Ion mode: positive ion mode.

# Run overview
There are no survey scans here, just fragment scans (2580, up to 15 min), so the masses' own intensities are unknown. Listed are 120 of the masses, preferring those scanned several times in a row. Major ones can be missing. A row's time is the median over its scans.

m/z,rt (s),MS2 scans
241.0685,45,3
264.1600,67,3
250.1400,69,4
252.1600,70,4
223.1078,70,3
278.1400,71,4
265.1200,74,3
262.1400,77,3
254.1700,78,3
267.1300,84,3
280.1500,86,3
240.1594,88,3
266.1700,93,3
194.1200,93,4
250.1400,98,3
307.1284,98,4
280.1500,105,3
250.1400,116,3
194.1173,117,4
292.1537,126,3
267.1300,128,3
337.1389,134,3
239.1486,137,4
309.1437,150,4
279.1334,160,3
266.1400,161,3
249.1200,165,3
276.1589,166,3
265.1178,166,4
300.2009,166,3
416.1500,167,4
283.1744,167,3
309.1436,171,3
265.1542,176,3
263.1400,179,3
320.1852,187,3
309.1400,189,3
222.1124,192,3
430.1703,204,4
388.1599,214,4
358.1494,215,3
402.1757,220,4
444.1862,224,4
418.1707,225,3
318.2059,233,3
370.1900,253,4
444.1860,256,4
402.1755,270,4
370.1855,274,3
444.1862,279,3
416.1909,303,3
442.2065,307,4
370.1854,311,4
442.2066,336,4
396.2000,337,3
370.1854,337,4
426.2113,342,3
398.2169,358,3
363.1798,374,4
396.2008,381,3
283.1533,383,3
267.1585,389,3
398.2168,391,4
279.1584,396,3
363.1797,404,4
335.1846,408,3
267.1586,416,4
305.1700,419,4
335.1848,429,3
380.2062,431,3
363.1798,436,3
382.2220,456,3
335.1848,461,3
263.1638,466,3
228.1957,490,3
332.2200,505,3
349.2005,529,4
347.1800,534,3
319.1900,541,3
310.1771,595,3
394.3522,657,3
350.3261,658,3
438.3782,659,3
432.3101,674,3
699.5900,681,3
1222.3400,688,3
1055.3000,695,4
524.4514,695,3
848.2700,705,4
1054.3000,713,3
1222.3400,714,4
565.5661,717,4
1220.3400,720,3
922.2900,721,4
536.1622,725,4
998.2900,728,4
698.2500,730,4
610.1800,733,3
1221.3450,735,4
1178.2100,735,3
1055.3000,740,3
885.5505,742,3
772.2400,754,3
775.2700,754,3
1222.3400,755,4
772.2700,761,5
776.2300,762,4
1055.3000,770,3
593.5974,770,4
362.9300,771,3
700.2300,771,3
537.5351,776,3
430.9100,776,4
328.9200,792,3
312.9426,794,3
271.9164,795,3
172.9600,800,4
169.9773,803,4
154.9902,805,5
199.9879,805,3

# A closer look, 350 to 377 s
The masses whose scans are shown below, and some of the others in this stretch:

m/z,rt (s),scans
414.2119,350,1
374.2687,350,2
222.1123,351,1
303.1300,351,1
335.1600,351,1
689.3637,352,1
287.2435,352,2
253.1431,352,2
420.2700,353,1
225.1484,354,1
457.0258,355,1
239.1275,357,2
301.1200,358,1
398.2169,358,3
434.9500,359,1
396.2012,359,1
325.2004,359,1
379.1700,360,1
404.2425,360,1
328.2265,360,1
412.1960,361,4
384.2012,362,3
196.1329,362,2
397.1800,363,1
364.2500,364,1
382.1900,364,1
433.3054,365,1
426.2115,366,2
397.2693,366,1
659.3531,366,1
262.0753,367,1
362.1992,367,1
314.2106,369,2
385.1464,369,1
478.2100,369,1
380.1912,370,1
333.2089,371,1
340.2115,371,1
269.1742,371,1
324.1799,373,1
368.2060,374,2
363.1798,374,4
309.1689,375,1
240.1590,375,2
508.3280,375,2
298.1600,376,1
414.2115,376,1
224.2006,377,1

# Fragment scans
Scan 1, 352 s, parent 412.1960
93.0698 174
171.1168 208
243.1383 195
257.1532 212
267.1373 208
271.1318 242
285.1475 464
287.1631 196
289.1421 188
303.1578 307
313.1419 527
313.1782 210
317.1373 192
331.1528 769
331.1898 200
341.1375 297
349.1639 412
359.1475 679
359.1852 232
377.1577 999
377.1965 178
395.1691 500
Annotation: Likely formula C20H26O8 ([M+NH4]+, ion C20H30NO8+).
Assigned peaks:
  m/z 93.0698 C7H9+
  m/z 171.1168 C13H15+
  m/z 243.1383 C16H19O2+
  m/z 257.1532 C17H21O2+
  m/z 267.1373 C18H19O2+
  m/z 271.1318 C17H19O3+
  m/z 285.1475 C18H21O3+
  m/z 287.1631 C18H23O3+
  m/z 289.1421 C17H21O4+
  m/z 303.1578 C18H23O4+
  m/z 313.1419 C19H21O4+
  m/z 317.1373 C18H21O5+
  m/z 331.1528 C19H23O5+
  m/z 341.1375 C20H21O5+
  m/z 349.1639 C19H25O6+ (loss of CH5NO2)
  m/z 359.1475 C20H23O6+ (loss of 2 H2O + NH3)
  m/z 377.1577 C20H25O7+ (loss of H2O + NH3)
  m/z 395.1691 C20H27O8+ (loss of NH3)

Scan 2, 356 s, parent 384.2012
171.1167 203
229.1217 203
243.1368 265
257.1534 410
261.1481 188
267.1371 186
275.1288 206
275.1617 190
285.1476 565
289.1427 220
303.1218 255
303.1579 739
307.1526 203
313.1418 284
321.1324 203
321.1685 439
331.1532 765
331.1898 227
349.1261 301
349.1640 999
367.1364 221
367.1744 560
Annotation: Likely formula C19H26O7 ([M+NH4]+, ion C19H30NO7+).
Assigned peaks:
  m/z 171.1167 C13H15+
  m/z 243.1368 C16H19O2+
  m/z 257.1534 C17H21O2+
  m/z 261.1481 C16H21O3+
  m/z 267.1371 C18H19O2+
  m/z 285.1476 C18H21O3+
  m/z 289.1427 C17H21O4+
  m/z 303.1218 C17H19O5+
  m/z 303.1579 C18H23O4+
  m/z 307.1526 C17H23O5+ (loss of C2H7NO2)
  m/z 313.1418 C19H21O4+
  m/z 321.1324 C17H21O6+
  m/z 321.1685 C18H25O5+ (loss of CH5NO2)
  m/z 331.1532 C19H23O5+ (loss of 2 H2O + NH3)
  m/z 349.1640 C19H25O6+ (loss of H2O + NH3)
  m/z 367.1744 C19H27O7+ (loss of NH3)

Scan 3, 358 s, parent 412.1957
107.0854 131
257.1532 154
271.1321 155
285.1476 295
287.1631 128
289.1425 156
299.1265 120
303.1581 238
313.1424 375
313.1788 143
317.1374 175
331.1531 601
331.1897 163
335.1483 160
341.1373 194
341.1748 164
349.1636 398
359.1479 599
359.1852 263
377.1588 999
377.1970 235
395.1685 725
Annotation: Likely formula C20H26O8 ([M+NH4]+, ion C20H30NO8+).
Assigned peaks:
  m/z 107.0854 C8H11+
  m/z 257.1532 C17H21O2+
  m/z 271.1321 C17H19O3+
  m/z 285.1476 C18H21O3+
  m/z 287.1631 C18H23O3+
  m/z 289.1425 C17H21O4+
  m/z 299.1265 C18H19O4+
  m/z 303.1581 C18H23O4+
  m/z 313.1424 C19H21O4+
  m/z 317.1374 C18H21O5+
  m/z 331.1531 C19H23O5+
  m/z 335.1483 C18H23O6+ (loss of C2H7NO2)
  m/z 341.1373 C20H21O5+
  m/z 349.1636 C19H25O6+ (loss of CH5NO2)
  m/z 359.1479 C20H23O6+ (loss of 2 H2O + NH3)
  m/z 377.1588 C20H25O7+ (loss of H2O + NH3)
  m/z 395.1685 C20H27O8+ (loss of NH3)

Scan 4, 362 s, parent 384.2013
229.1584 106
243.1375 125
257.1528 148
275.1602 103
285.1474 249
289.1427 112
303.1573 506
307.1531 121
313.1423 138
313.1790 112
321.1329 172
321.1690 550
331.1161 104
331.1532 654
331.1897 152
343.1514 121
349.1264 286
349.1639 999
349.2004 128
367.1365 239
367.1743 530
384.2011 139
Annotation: Likely formula C19H26O7 ([M+NH4]+, ion C19H30NO7+).
Assigned peaks:
  m/z 229.1584 C16H21O+
  m/z 243.1375 C16H19O2+
  m/z 257.1528 C17H21O2+
  m/z 285.1474 C18H21O3+
  m/z 289.1427 C17H21O4+
  m/z 303.1573 C18H23O4+
  m/z 307.1531 C17H23O5+ (loss of C2H7NO2)
  m/z 313.1423 C19H21O4+
  m/z 321.1329 C17H21O6+
  m/z 321.1690 C18H25O5+ (loss of CH5NO2)
  m/z 331.1532 C19H23O5+ (loss of 2 H2O + NH3)
  m/z 349.1639 C19H25O6+ (loss of H2O + NH3)
  m/z 367.1743 C19H27O7+ (loss of NH3)
  m/z 384.2011 precursor

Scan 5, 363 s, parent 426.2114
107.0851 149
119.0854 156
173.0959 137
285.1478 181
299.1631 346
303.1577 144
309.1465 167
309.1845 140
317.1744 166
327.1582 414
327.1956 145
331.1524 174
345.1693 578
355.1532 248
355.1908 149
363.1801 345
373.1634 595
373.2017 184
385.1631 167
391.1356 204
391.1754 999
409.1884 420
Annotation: Likely formula C21H28O8 ([M+NH4]+, ion C21H32NO8+).
Assigned peaks:
  m/z 107.0851 C8H11+
  m/z 119.0854 C9H11+
  m/z 173.0959 C12H13O+
  m/z 285.1478 C18H21O3+
  m/z 299.1631 C19H23O3+
  m/z 303.1577 C18H23O4+
  m/z 309.1465 C20H21O3+
  m/z 317.1744 C19H25O4+
  m/z 327.1582 C20H23O4+
  m/z 331.1524 C19H23O5+
  m/z 345.1693 C20H25O5+
  m/z 355.1532 C21H23O5+
  m/z 363.1801 C20H27O6+ (loss of CH5NO2)
  m/z 373.1634 C21H25O6+ (loss of 2 H2O + NH3)
  m/z 391.1754 C21H27O7+ (loss of H2O + NH3)

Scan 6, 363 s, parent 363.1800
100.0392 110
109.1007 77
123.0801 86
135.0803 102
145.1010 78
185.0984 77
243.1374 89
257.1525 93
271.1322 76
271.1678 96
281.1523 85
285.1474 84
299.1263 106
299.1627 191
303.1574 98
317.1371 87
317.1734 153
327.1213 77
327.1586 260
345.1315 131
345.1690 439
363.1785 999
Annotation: Ion formula C20H27O6+; adduct and structure open.
Assigned peaks:
  m/z 109.1007 C8H13+
  m/z 123.0801 C8H11O+
  m/z 135.0803 C9H11O+
  m/z 145.1010 C11H13+
  m/z 243.1374 C16H19O2+
  m/z 257.1525 C17H21O2+
  m/z 271.1322 C17H19O3+ (loss of C3H8O3)
  m/z 271.1678 C18H23O2+ (loss of C2H4O4)
  m/z 281.1523 C19H21O2+
  m/z 285.1474 C18H21O3+ (loss of C2H6O3)
  m/z 299.1263 C18H19O4+
  m/z 299.1627 C19H23O3+ (loss of CH2O2 + H2O)
  m/z 303.1574 C18H23O4+ (loss of C2H4O2)
  m/z 317.1371 C18H21O5+ (loss of C2H6O)
  m/z 317.1734 C19H25O4+ (loss of CH2O2)
  m/z 327.1586 C20H23O4+ (loss of 2 H2O)
  m/z 345.1690 C20H25O5+ (loss of H2O)
  m/z 363.1785 precursor

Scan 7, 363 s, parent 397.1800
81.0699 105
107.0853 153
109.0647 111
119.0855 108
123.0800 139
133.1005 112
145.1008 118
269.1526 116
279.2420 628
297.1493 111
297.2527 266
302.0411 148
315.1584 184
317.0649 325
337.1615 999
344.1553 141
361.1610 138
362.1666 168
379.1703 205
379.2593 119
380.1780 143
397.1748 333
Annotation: Neutral losses: H2O to 379.1703. By mass alone: 145.1008 C11H13+, 133.1005 C10H13+, 119.0855 C9H11+, 109.0647 C7H9O+, 107.0853 C8H11+, 81.0699 C6H9+.

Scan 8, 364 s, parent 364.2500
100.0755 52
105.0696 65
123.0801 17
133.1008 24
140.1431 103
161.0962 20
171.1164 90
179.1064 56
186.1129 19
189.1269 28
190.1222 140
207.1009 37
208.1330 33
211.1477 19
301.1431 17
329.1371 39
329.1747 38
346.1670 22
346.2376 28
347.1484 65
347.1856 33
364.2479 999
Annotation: Best ion formula, uncertain: C21H34NO4+.
Assigned peaks:
  m/z 100.0755 C5H10NO+
  m/z 105.0696 C8H9+
  m/z 123.0801 C8H11O+
  m/z 133.1008 C10H13+
  m/z 140.1431 C9H18N+
  m/z 161.0962 C11H13O+
  m/z 171.1164 C13H15+
  m/z 179.1064 C11H15O2+
  m/z 186.1129 C9H16NO3+
  m/z 189.1269 C13H17O+
  m/z 190.1222 C12H16NO+
  m/z 207.1009 C12H15O3+
  m/z 208.1330 C12H18NO2+
  m/z 346.2376 C21H32NO3+ (loss of H2O)
  m/z 364.2479 precursor

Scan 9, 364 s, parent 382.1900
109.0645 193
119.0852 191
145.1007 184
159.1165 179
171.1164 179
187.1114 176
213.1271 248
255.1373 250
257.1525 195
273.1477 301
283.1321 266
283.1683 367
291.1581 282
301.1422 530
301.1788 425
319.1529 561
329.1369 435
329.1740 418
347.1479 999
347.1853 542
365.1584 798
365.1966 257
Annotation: Likely metal adduct ion.

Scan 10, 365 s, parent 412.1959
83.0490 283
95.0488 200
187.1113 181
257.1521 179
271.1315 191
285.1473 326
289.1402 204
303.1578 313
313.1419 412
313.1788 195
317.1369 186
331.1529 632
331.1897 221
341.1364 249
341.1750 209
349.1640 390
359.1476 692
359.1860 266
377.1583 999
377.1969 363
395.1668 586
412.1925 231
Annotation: Likely formula C20H26O8 ([M+NH4]+, ion C20H30NO8+).
Assigned peaks:
  m/z 83.0490 C5H7O+
  m/z 95.0488 C6H7O+
  m/z 187.1113 C13H15O+
  m/z 257.1521 C17H21O2+
  m/z 271.1315 C17H19O3+
  m/z 285.1473 C18H21O3+
  m/z 303.1578 C18H23O4+
  m/z 313.1419 C19H21O4+
  m/z 317.1369 C18H21O5+
  m/z 331.1529 C19H23O5+
  m/z 341.1364 C20H21O5+
  m/z 349.1640 C19H25O6+ (loss of CH5NO2)
  m/z 359.1476 C20H23O6+ (loss of 2 H2O + NH3)
  m/z 377.1583 C20H25O7+ (loss of H2O + NH3)
  m/z 412.1925 precursor

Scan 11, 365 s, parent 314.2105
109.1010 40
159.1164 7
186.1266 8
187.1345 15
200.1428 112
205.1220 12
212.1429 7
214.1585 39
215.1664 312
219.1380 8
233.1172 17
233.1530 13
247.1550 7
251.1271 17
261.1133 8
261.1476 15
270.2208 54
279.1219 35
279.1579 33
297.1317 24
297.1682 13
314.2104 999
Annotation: Likely formula C20H27NO2 ([M+H]+, ion C20H28NO2+).
Assigned peaks:
  m/z 109.1010 C8H13+
  m/z 200.1428 C14H18N+
  m/z 214.1585 C15H20N+
  m/z 215.1664 C15H21N+•
  m/z 233.1530 C15H21O2+ (loss of C5H7N)
  m/z 270.2208 C19H28N+ (loss of CO2)
  m/z 314.2104 precursor

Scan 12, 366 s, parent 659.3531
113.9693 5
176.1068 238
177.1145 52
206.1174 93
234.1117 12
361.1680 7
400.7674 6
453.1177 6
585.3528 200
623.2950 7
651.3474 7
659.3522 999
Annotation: Neutral losses: C2H2O3 to 585.3528. Candidate ion formulas, none certain: C35H51N2O10+, score 0.21.

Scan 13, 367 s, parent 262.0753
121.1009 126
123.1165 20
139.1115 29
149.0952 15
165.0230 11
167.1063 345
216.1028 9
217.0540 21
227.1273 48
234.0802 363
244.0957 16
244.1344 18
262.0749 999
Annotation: Likely metal adduct ion.

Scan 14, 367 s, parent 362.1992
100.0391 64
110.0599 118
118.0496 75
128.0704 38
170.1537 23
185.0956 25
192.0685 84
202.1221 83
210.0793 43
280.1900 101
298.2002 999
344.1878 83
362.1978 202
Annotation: Candidate ion formulas, none certain: C17H32NO5S+, score 0.57. Top candidate: [M+H]+ of C17H31NO5S. If C17H32NO5S+: assigned ions: 344.1878 C17H30NO4S+, 298.2002 C16H28NO4+, 280.1900 C16H26NO3+, 210.0793 C7H16NO4S+, 192.0685 C7H14NO3S+, 118.0496 C4H8NO3+, 110.0599 C6H8NO+, 100.0391 C4H6NO2+.

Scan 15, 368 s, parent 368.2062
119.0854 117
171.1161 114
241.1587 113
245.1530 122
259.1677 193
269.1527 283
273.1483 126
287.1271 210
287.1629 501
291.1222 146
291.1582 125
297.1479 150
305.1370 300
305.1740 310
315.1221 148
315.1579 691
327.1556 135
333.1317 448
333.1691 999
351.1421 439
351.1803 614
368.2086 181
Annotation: Likely formula C19H26O6 ([M+NH4]+, ion C19H30NO6+).
Assigned peaks:
  m/z 119.0854 C9H11+
  m/z 171.1161 C13H15+
  m/z 241.1587 C17H21O+
  m/z 245.1530 C16H21O2+
  m/z 259.1677 C17H23O2+
  m/z 269.1527 C18H21O2+
  m/z 273.1483 C17H21O3+
  m/z 287.1271 C17H19O4+
  m/z 287.1629 C18H23O3+
  m/z 291.1222 C16H19O5+
  m/z 291.1582 C17H23O4+ (loss of C2H7NO2)
  m/z 297.1479 C19H21O3+
  m/z 305.1370 C17H21O5+
  m/z 305.1740 C18H25O4+ (loss of CH5NO2)
  m/z 315.1579 C19H23O4+ (loss of 2 H2O + NH3)
  m/z 333.1691 C19H25O5+ (loss of H2O + NH3)
  m/z 351.1803 C19H27O6+ (loss of NH3)
  m/z 368.2086 precursor

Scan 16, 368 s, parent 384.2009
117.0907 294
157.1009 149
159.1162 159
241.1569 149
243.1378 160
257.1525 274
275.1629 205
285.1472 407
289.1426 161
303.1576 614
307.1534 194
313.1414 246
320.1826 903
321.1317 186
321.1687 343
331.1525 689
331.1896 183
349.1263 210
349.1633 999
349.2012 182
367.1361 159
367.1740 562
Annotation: Likely formula C19H26O7 ([M+NH4]+, ion C19H30NO7+).
Assigned peaks:
  m/z 117.0907 C6H13O2+
  m/z 157.1009 C12H13+
  m/z 159.1162 C12H15+
  m/z 243.1378 C16H19O2+
  m/z 257.1525 C17H21O2+
  m/z 275.1629 C17H23O3+
  m/z 285.1472 C18H21O3+
  m/z 289.1426 C17H21O4+
  m/z 303.1576 C18H23O4+
  m/z 307.1534 C17H23O5+ (loss of C2H7NO2)
  m/z 313.1414 C19H21O4+
  m/z 321.1317 C17H21O6+
  m/z 321.1687 C18H25O5+ (loss of CH5NO2)
  m/z 331.1525 C19H23O5+ (loss of 2 H2O + NH3)
  m/z 349.1633 C19H25O6+ (loss of H2O + NH3)
  m/z 367.1740 C19H27O7+ (loss of NH3)

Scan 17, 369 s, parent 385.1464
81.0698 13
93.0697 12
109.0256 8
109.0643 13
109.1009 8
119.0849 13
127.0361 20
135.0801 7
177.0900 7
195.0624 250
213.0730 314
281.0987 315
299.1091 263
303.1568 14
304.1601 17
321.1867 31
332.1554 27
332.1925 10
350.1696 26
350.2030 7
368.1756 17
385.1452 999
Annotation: Likely CC(O)CC(=O)OC(C)CC(=O)OC(C)CC(=O)OC(C)CC(=O)O (C16H26O9, [M+Na]+).
Assigned peaks:
  m/z 81.0698 C6H9+
  m/z 109.0643 C7H9O+
  m/z 119.0849 C9H11+
  m/z 127.0361 C4H8NaO3+
  m/z 195.0624 C8H12NaO4+
  m/z 213.0730 C8H14NaO5+
  m/z 281.0987 C12H18NaO6+
  m/z 299.1091 C12H20NaO7+ (loss of C4H6O2)
  m/z 385.1452 precursor
Structure candidates for C16H26O9 [M+Na]+, most likely first:
  CC(O)CC(=O)OC(C)CC(=O)OC(C)CC(=O)OC(C)CC(=O)O (77%)
  none of these (23%)

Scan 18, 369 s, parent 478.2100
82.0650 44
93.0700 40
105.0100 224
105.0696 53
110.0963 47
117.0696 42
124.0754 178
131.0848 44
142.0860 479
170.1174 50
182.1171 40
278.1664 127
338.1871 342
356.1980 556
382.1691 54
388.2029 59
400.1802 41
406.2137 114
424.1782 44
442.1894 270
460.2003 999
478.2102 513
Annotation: Neutral losses: H2O to 460.2003, 2 H2O to 442.1894. By mass alone: 170.1174 C9H16NO2+, 142.0860 C7H12NO2+, 124.0754 C7H10NO+, 105.0696 C8H9+. Candidate ion formulas, none certain: C23H33N3O6P+, score 0.27; C24H33ClN3O5+, score 0.21.

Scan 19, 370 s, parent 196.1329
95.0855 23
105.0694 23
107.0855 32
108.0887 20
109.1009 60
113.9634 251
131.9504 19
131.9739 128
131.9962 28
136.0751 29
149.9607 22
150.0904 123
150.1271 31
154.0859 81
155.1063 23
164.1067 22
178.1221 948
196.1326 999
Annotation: Ion formula C11H18NO2+; adduct and structure open.
Assigned peaks:
  m/z 109.1009 C8H13+ (loss of C3H5NO2)
  m/z 150.0904 C9H12NO+ (loss of C2H6O)
  m/z 154.0859 C8H12NO2+ (loss of C3H6)
  m/z 178.1221 C11H16NO+ (loss of H2O)
  m/z 196.1326 precursor

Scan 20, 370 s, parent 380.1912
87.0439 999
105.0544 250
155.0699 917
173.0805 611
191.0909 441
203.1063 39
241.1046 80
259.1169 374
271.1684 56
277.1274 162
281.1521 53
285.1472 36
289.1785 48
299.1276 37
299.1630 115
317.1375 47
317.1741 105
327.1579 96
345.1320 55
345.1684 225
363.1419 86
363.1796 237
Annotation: Appears at about the same time as scan 17, and together they fit one molecule, C16H26O9, as [M+Na]+ there and [M+NH4]+ here. [M+NH4]+ of C16H26O9; best candidate, uncertain: CC(O)CC(=O)OC(C)CC(=O)OC(C)CC(=O)OC(C)CC(=O)O.
Assigned peaks:
  m/z 87.0439 C4H7O2+
  m/z 105.0544 C4H9O3+
  m/z 155.0699 C8H11O3+
  m/z 173.0805 C8H13O4+
  m/z 191.0909 C8H15O5+
  m/z 259.1169 C12H19O6+
  m/z 277.1274 C12H21O7+
Structure candidates for C16H26O9 [M+NH4]+, most likely first:
  CC(O)CC(=O)OC(C)CC(=O)OC(C)CC(=O)OC(C)CC(=O)O (70%)
  none of these (30%)

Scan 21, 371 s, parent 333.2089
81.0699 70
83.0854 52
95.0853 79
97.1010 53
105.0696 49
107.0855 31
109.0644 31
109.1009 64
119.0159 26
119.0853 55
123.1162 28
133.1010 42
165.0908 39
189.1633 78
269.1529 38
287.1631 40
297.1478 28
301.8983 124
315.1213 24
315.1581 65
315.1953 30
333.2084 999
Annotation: By mass alone: 133.1010 C10H13+, 123.1162 C9H15+, 119.0853 C9H11+, 109.1009 C8H13+, 109.0644 C7H9O+, 107.0855 C8H11+, 105.0696 C8H9+, 97.1010 C7H13+, 95.0853 C7H11+, 83.0854 C6H11+, 81.0699 C6H9+.

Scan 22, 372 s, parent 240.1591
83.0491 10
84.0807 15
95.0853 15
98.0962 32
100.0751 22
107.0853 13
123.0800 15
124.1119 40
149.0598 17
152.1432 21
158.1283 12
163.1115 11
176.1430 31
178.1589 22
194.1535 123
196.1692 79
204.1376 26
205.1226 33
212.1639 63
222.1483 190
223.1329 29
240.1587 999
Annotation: Ion formula C13H22NO3+; adduct and structure open.
Assigned peaks:
  m/z 83.0491 C5H7O+
  m/z 84.0807 C5H10N+
  m/z 95.0853 C7H11+
  m/z 98.0962 C6H12N+
  m/z 100.0751 C5H10NO+
  m/z 107.0853 C8H11+
  m/z 123.0800 C8H11O+
  m/z 124.1119 C8H14N+
  m/z 152.1432 C10H18N+ (loss of C3H4O3)
  m/z 163.1115 C11H15O+ (loss of C2H7NO2)
  m/z 176.1430 C12H18N+ (loss of CH2O2 + H2O)
  m/z 178.1589 C12H20N+ (loss of CH2O3)
  m/z 194.1535 C12H20NO+ (loss of CH2O2)
  m/z 196.1692 C12H22NO+ (loss of CO2)
  m/z 204.1376 C13H18NO+ (loss of 2 H2O)
  m/z 205.1226 C13H17O2+ (loss of H2O + NH3)
  m/z 212.1639 C12H22NO2+ (loss of CO)
  m/z 222.1483 C13H20NO2+ (loss of H2O)
  m/z 223.1329 C13H19O3+ (loss of NH3)
  m/z 240.1587 precursor

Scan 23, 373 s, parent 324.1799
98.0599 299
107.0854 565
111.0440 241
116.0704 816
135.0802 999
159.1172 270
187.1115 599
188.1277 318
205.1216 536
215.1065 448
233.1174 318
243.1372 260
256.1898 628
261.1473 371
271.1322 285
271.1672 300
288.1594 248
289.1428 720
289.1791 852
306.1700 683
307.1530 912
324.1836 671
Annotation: Neutral losses: NH3 to 307.1530, H2O to 306.1700, H2O + NH3 to 289.1428, C3H9NO2 to 233.1174. By mass alone: 159.1172 C12H15+, 135.0802 C9H11O+, 116.0704 C5H10NO2+, 111.0440 C6H7O2+, 107.0854 C8H11+, 98.0599 C5H8NO+.

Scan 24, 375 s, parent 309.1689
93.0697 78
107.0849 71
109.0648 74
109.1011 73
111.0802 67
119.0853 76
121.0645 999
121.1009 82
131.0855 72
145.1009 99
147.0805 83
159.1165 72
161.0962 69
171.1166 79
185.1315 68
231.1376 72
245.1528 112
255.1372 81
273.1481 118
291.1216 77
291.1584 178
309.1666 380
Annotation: Ion formula C17H25O5+; adduct and structure open.
Assigned peaks:
  m/z 93.0697 C7H9+
  m/z 107.0849 C8H11+
  m/z 109.0648 C7H9O+
  m/z 109.1011 C8H13+
  m/z 111.0802 C7H11O+
  m/z 119.0853 C9H11+
  m/z 121.0645 C8H9O+
  m/z 121.1009 C9H13+
  m/z 131.0855 C10H11+
  m/z 145.1009 C11H13+
  m/z 147.0805 C10H11O+
  m/z 159.1165 C12H15+
  m/z 161.0962 C11H13O+
  m/z 171.1166 C13H15+
  m/z 185.1315 C14H17+
  m/z 231.1376 C15H19O2+ (loss of C2H6O3)
  m/z 245.1528 C16H21O2+ (loss of CH2O2 + H2O)
  m/z 255.1372 C17H19O2+ (loss of 3 H2O)
  m/z 273.1481 C17H21O3+ (loss of 2 H2O)
  m/z 291.1584 C17H23O4+ (loss of H2O)
  m/z 309.1666 precursor

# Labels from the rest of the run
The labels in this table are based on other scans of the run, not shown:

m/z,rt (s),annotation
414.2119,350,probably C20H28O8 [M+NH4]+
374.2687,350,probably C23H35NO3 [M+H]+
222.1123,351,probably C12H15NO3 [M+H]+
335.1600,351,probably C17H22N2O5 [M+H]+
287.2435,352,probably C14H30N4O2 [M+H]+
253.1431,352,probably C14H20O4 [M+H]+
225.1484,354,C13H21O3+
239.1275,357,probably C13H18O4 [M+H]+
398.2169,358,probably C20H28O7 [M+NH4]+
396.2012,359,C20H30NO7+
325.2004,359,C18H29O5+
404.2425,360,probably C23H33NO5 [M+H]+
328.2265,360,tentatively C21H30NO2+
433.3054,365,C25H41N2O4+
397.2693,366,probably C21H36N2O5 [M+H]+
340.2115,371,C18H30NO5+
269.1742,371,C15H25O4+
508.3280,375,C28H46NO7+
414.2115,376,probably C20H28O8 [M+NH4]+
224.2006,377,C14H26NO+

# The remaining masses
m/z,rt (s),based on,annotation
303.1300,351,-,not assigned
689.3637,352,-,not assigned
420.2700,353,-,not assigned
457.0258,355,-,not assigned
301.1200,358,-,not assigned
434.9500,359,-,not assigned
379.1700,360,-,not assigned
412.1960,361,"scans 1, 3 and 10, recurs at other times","probably C20H26O8 [M+NH4]+ (perhaps background, or a peak's tail)"
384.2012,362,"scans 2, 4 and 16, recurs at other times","probably C19H26O7 [M+NH4]+ (perhaps background, or a peak's tail)"
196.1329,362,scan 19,C11H18NO2+
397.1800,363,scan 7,not assigned
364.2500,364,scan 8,tentatively C21H34NO4+
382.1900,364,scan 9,probably a metal adduct ion
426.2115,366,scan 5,probably C21H28O8 [M+NH4]+
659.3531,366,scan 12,not assigned
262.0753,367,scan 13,probably a metal adduct ion
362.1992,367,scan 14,not assigned
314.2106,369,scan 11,probably C20H27NO2 [M+H]+
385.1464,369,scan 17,"likely CC(O)CC(=O)OC(C)CC(=O)OC(C)CC(=O)OC(C)CC(=O)O, C16H26O9 [M+Na]+"
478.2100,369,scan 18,not assigned
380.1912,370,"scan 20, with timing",probably [M+NH4]+ of the molecule that gives 385.1464 (C16H26O9)
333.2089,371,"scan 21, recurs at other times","not assigned (perhaps background, or a peak's tail)"
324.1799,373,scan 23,not assigned
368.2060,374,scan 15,probably C19H26O6 [M+NH4]+
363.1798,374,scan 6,C20H27O6+
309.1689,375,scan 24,C17H25O5+
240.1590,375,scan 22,C13H22NO3+
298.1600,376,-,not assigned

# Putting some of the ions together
- At 369 s, 2 masses probably come from one molecule, likely CC(O)CC(=O)OC(C)CC(=O)OC(C)CC(=O)OC(C)CC(=O)O (C16H26O9): 385.1464 [M+Na]+ and 380.1912 [M+NH4]+.